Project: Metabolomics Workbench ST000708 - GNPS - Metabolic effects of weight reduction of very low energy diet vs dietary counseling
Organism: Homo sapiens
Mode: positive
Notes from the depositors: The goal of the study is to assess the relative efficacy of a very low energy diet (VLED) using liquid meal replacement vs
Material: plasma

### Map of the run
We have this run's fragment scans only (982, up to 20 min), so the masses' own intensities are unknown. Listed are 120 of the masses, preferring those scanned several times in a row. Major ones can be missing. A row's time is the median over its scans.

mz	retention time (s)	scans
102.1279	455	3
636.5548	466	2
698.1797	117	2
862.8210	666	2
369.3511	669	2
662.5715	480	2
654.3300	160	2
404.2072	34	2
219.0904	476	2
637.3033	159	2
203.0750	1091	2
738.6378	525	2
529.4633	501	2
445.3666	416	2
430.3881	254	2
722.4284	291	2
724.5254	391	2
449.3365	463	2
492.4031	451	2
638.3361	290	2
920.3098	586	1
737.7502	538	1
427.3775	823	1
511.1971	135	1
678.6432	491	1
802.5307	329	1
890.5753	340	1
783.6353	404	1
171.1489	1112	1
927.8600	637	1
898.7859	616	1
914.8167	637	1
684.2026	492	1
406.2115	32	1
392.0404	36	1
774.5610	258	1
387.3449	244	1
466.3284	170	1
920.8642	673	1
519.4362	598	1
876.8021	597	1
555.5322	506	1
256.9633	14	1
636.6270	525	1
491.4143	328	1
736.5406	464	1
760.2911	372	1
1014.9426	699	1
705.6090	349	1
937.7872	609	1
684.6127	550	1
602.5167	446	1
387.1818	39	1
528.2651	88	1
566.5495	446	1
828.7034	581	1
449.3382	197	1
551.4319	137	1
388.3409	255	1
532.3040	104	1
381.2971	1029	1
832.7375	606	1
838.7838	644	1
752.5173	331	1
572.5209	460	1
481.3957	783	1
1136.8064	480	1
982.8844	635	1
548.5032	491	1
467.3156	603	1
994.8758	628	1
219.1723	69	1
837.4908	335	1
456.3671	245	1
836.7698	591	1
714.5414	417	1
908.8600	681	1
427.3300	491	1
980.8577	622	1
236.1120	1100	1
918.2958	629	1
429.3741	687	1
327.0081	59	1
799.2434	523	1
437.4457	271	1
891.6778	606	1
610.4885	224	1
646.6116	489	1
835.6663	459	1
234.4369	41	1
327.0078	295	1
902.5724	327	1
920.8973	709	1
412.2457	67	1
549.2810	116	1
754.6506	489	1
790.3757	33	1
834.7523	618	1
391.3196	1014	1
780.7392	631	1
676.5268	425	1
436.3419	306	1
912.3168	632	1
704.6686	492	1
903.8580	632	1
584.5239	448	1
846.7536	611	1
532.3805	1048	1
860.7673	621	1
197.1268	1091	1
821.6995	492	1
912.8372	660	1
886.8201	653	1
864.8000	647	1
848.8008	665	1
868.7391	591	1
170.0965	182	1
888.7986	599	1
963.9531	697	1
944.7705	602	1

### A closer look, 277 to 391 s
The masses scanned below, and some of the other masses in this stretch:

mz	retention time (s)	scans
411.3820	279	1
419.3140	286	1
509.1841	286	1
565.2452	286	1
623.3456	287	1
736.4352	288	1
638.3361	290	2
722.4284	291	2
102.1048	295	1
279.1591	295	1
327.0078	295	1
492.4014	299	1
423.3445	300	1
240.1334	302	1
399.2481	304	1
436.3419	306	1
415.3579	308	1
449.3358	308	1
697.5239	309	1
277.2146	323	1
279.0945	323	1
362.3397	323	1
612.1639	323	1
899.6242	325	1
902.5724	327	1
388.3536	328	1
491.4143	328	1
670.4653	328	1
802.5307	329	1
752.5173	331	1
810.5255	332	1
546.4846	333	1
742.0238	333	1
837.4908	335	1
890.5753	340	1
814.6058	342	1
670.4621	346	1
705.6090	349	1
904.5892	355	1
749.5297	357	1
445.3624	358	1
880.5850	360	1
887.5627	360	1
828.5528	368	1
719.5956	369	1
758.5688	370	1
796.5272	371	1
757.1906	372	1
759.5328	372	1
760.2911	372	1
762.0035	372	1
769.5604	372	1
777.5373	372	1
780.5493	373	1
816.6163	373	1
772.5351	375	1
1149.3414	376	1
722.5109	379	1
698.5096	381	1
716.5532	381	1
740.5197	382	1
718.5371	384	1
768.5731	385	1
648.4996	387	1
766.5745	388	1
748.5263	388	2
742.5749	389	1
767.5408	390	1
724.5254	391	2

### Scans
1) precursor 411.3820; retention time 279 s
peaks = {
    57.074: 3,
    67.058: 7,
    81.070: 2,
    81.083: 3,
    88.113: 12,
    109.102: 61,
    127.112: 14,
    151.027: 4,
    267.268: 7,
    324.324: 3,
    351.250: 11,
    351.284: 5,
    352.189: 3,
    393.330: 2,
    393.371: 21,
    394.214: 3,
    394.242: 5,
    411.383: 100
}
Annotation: Neutral losses: H2O to 393.371. By mass alone: 127.112 C8H15O+, 109.102 C8H13+. No confident formula. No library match.

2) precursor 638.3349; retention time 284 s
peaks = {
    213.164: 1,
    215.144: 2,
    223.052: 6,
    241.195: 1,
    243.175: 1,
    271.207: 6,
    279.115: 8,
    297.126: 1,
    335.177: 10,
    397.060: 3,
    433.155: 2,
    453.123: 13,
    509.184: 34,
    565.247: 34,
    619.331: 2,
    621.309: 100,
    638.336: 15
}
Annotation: Tentative composition C33H54NO7P2+. Confidence 0.59.
Candidates for C33H50O7P2 [M+NH4]+, with the chance of each: 0.39 CC(C)(C)c1ccc(OP2OCC3(CO2)COP(=O)(Oc2ccc(C(C)(C)C)cc2C(C)(C)C)OC3)c(C(C)(C)C)c1; 0.61 none of these
Peak assignments: 638.336 = precursor; 621.309 = C33H51O7P2+ loss of NH3; 565.247 = C29H43O7P2+ loss of C4H11N; 509.184 = C25H35O7P2+; 453.123 = C21H27O7P2+; 279.115 = C15H20O3P+; 271.207 = C19H27O+; 223.052 = C11H12O3P+

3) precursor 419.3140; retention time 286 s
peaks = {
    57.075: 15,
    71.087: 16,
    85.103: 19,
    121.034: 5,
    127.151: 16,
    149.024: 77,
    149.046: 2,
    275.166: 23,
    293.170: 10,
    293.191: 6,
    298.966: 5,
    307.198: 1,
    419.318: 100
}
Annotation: Tentative composition C26H43O4+. Another ion of the same compound would help confirm this.

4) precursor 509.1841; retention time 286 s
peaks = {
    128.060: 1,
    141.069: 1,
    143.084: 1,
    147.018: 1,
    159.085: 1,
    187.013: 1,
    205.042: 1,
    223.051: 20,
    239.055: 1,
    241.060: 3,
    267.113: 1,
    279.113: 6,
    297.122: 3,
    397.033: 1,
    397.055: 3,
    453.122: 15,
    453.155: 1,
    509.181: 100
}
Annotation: Reads as metal adduct ion. Confidence 0.66.

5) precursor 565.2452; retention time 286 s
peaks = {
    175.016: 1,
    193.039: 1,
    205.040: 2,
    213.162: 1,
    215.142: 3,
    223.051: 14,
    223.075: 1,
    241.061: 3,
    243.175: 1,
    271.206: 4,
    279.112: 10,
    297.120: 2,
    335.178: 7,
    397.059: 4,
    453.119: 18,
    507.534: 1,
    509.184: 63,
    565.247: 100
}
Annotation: Tentative composition C29H43O7P2+. Confidence 0.58.
Peak assignments: 565.247 = precursor; 509.184 = C25H35O7P2+ loss of C4H8; 397.059 = C17H19O7P2+; 271.206 = C19H27O+; 241.061 = C11H14O4P+; 223.051 = C11H12O3P+; 215.142 = C15H19O+

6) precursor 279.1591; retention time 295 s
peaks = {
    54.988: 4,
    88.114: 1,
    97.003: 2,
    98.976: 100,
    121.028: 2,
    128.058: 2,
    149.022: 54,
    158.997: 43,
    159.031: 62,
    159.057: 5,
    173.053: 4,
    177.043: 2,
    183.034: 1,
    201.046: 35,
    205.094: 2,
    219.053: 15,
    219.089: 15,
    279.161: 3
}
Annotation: Reads as calcium adduct ion (CaC10H27N2O4+). Confidence 0.73.

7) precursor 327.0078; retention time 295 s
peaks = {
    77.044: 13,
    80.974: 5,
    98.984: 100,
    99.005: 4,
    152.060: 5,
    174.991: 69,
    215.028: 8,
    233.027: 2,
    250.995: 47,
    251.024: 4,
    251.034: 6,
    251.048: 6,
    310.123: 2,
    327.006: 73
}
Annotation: Tentative composition C9H19Cl3O4P+. This spectrum alone may not be enough to confirm it.

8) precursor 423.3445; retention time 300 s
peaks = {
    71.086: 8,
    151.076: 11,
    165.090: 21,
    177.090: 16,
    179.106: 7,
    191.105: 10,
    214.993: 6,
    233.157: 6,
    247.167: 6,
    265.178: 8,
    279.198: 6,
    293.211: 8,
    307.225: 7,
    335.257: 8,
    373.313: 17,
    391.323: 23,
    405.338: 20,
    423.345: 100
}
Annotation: No confident formula. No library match.

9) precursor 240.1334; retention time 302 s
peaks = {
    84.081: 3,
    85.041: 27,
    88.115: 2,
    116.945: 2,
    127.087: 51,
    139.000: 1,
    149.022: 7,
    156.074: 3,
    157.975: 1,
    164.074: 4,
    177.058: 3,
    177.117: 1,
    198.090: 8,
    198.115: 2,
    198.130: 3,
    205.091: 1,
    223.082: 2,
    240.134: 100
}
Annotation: By mass alone: 127.087 C6H11N2O+, 84.081 C5H10N+. No confident formula. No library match.

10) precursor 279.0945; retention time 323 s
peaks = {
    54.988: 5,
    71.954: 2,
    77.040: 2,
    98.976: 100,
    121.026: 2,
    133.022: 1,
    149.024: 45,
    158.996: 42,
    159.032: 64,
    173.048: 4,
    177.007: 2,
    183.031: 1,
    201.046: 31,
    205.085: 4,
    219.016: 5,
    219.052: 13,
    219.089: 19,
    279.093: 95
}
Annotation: Ion formula C18H16OP+; adduct and structure open. Much of the strong signal is not assigned to this ion.

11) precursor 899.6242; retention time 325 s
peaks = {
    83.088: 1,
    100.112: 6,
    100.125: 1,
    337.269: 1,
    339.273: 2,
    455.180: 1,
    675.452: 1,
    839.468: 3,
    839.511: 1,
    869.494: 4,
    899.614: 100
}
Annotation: Tentative composition C52H88N2O8P+. A better scan would help confirm this.

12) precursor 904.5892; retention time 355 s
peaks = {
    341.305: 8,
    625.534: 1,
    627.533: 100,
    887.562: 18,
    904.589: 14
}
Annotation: C47H87NO13P+; most likely C47H83O13P as [M+NH4]+. No structure assigned. Confidence 0.99. Class: Glycerophospholipids.
Peak assignments: 904.589 = precursor; 887.562 = C47H84O13P+ loss of NH3; 627.533 = C41H71O4+; 341.305 = C21H41O3+

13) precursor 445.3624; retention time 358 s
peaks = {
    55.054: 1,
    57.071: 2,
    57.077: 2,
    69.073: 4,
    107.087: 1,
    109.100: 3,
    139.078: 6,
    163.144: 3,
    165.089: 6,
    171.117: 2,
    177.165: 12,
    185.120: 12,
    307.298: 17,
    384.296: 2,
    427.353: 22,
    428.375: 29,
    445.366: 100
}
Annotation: Neutral losses: H2O to 427.353. By mass alone: 171.117 C13H15+, 109.100 C8H13+. No confident formula. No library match.

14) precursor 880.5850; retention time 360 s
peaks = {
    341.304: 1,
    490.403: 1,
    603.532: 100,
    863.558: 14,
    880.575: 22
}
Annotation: C45H87NO13P+; most likely C45H83O13P as [M+NH4]+. No structure assigned. Confidence 1.00. Class: Glycerophospholipids.
Peak assignments: 603.532 = C39H71O4+

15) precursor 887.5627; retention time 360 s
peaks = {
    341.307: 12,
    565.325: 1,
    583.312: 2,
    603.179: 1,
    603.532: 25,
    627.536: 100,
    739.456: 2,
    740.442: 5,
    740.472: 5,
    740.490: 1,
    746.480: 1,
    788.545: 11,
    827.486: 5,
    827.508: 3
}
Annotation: A weak lead: PI 38:4, C47H83O13P, [M+H]+. Confidence 0.63.
Peak assignments: 788.545 = C46H76O10+•; 627.536 = C41H71O4+; 603.532 = C39H71O4+

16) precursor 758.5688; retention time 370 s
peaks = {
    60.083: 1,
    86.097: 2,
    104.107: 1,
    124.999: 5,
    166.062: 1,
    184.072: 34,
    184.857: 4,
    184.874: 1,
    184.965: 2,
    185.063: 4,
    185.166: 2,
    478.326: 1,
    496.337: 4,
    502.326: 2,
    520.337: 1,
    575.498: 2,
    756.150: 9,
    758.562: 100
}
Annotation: [M+H]+ of PC 34:2, C42H80NO8P (rule-based lipid annotation).
Peak assignments: 758.562 = precursor; 502.326 = C26H49NO6P+; 496.337 = C24H51NO7P+; 124.999 = C2H6O4P+; 86.097 = C5H12N+

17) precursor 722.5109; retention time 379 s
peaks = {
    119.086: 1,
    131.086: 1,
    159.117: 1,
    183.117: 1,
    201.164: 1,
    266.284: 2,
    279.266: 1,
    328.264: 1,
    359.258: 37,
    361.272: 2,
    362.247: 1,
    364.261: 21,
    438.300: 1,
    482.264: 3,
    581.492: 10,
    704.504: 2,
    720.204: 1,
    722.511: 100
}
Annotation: C41H73NO7P+; most likely C41H72NO7P as [M+H]+. No structure assigned. Confidence 0.99. Class: Glycerophospholipids.
Peak assignments: 722.511 = precursor; 704.504 = C41H71NO6P+ loss of H2O; 581.492 = C39H65O3+; 482.264 = C25H41NO6P+; 361.272 = C23H37O3+; 359.258 = C23H35O3+; 266.284 = C18H36N+

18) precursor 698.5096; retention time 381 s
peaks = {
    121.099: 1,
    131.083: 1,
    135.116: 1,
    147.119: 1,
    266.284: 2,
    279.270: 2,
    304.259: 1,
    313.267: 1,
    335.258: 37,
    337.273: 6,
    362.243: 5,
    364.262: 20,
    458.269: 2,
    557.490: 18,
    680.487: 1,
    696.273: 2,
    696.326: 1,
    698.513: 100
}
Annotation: C39H73NO7P+; most likely C39H72NO7P as [M+H]+. No structure assigned. Confidence 0.99. Class: Glycerophospholipids.
Peak assignments: 698.513 = precursor; 557.490 = C37H65O3+; 362.243 = C18H37NO4P+; 337.273 = C21H37O3+; 335.258 = C21H35O3+; 266.284 = C18H36N+

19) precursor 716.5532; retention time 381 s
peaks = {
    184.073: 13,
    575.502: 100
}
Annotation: Likely the lipid PC O-32:2 (C40H78NO7P, [M+H]+). Confidence 0.77.
Peak assignments: 575.502 = C37H67O4+; 184.073 = C5H15NO4P+

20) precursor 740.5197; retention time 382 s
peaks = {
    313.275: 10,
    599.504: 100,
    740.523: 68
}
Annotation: Ion formula C41H75NO8P+; adduct and structure open. Confidence 1.00. Class: Glycerophospholipids.
Peak assignments: 740.523 = precursor; 599.504 = C39H67O4+; 313.275 = C19H37O3+

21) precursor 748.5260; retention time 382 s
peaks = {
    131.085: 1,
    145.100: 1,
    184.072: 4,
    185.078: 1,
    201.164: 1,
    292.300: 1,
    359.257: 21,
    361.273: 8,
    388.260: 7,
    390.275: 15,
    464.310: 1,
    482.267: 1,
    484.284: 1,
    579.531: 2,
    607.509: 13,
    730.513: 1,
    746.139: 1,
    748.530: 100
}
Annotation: Ion formula C43H75NO7P+; adduct and structure open. Confidence 1.00. Class: Glycerophospholipids.
Peak assignments: 748.530 = precursor; 730.513 = C43H73NO6P+ loss of H2O; 607.509 = C41H67O3+; 579.531 = C37H71O4+; 484.284 = C25H43NO6P+; 482.267 = C25H41NO6P+; 390.275 = C20H41NO4P+; 388.260 = C20H39NO4P+; 361.273 = C23H37O3+; 359.257 = C23H35O3+; 292.300 = C20H38N+; 184.072 = C5H15NO4P+

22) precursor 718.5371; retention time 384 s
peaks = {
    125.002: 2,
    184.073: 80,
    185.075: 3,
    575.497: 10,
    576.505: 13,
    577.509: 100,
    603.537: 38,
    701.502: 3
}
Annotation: Level 3: PC 31:1 | C39H76NO8P | [M+H]+. Sum composition; the individual chains are not resolved.
Peak assignments: 184.073 = C5H15NO4P+

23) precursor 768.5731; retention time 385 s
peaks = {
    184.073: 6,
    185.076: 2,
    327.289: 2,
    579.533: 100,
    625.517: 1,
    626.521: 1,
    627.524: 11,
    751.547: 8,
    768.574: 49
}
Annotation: Fragments are those of a phosphatidylglycerol (or its isomer BMP). Mass fits PG 34:0, C40H79O10P, as [M+NH4]+.
Peak assignments: 768.574 = precursor; 751.547 = C40H80O10P+ loss of NH3; 579.533 = C37H71O4+

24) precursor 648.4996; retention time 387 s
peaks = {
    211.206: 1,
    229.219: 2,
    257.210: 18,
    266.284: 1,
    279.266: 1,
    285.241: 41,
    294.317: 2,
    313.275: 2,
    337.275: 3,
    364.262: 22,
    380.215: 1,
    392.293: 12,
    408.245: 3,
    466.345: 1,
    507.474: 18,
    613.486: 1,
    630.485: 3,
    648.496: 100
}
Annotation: C35H71NO7P+; most likely C35H70NO7P as [M+H]+. No structure assigned. Confidence 0.98. Class: Glycerophospholipids.
Peak assignments: 648.496 = precursor; 630.485 = C35H69NO6P+ loss of H2O; 507.474 = C33H63O3+; 392.293 = C20H43NO4P+; 364.262 = C18H39NO4P+; 337.275 = C21H37O3+; 285.241 = C17H33O3+; 257.210 = C15H29O3+

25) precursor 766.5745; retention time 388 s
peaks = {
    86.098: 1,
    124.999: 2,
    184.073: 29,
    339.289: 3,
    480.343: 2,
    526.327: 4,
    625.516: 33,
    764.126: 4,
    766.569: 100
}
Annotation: Lipid: PC O-36:5 (C44H80NO7P, [M+H]+).
Peak assignments: 766.569 = precursor; 526.327 = C28H49NO6P+; 480.343 = C24H51NO6P+; 339.289 = C21H39O3+; 184.073 = C5H15NO4P+; 124.999 = C2H6O4P+

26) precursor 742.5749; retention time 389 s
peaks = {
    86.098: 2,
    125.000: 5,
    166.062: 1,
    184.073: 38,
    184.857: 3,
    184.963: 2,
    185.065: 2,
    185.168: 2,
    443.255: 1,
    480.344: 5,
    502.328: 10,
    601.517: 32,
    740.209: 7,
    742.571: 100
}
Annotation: Level 3: PC O-34:3 | C42H80NO7P | [M+H]+.
Peak assignments: 742.571 = precursor; 601.517 = C39H69O4+; 502.328 = C26H49NO6P+; 480.344 = C24H51NO6P+; 184.073 = C5H15NO4P+; 125.000 = C2H6O4P+

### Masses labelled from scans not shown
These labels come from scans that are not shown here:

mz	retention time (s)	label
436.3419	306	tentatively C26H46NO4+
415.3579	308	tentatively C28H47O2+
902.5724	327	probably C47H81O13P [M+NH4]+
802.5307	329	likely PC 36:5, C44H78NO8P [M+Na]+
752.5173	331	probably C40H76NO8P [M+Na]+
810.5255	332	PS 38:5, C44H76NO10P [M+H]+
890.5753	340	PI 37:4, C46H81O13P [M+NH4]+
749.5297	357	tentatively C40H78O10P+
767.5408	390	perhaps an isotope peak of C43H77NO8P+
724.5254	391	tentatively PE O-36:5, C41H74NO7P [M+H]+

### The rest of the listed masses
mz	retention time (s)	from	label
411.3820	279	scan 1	unknown
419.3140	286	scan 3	tentatively C26H43O4+
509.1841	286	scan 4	probably a metal adduct ion
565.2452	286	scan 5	tentatively C29H43O7P2+
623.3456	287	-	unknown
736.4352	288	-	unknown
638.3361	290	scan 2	tentatively C33H54NO7P2+
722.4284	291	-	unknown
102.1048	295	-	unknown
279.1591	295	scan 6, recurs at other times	probably a calcium adduct ion (perhaps background, or a peak's tail)
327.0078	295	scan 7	tentatively C9H19Cl3O4P+
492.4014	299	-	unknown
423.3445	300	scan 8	unknown
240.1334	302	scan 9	unknown
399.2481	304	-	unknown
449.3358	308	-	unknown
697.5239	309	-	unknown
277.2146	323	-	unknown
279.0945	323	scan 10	probably C18H16OP+ (the spectrum may be mixed)
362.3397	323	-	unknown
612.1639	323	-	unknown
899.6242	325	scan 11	tentatively C52H88N2O8P+
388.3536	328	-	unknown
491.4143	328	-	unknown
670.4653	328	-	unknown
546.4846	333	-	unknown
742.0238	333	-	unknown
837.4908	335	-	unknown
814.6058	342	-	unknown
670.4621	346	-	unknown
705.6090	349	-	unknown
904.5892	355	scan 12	probably C47H83O13P [M+NH4]+
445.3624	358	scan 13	unknown
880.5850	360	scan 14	probably C45H83O13P [M+NH4]+
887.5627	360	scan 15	tentatively PI 38:4, C47H83O13P [M+H]+
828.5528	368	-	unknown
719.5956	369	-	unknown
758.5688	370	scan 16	PC 34:2, C42H80NO8P [M+H]+
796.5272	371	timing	probably [M+K]+ of the molecule that gives 758.5688 (PC 34:2)
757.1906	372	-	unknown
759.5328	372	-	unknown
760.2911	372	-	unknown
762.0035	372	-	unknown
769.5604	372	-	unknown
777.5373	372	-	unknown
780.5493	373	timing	probably [M+Na]+ of the molecule that gives 758.5688 (PC 34:2)
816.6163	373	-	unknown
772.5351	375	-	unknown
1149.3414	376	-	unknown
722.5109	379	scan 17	probably C41H72NO7P [M+H]+
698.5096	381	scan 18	probably C39H72NO7P [M+H]+
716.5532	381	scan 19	likely PC O-32:2, C40H78NO7P [M+H]+
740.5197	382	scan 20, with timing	C41H75NO8P+, though it may just be [M+Na]+ of the molecule that gives 718.5371 (PC 31:1)
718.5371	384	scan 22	PC 31:1, C39H76NO8P [M+H]+
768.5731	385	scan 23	PG 34:0 or its isomer BMP, C40H79O10P [M+NH4]+
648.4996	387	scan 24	probably C35H70NO7P [M+H]+
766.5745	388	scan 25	PC O-36:5, C44H80NO7P [M+H]+
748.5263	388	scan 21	C43H75NO7P+
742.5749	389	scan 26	PC O-34:3, C42H80NO7P [M+H]+

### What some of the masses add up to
- At 370 s, 3 masses probably come from one molecule, PC 34:2 (C42H80NO8P): 758.5688 [M+H]+, 780.5493 [M+Na]+ and 796.5272 [M+K]+.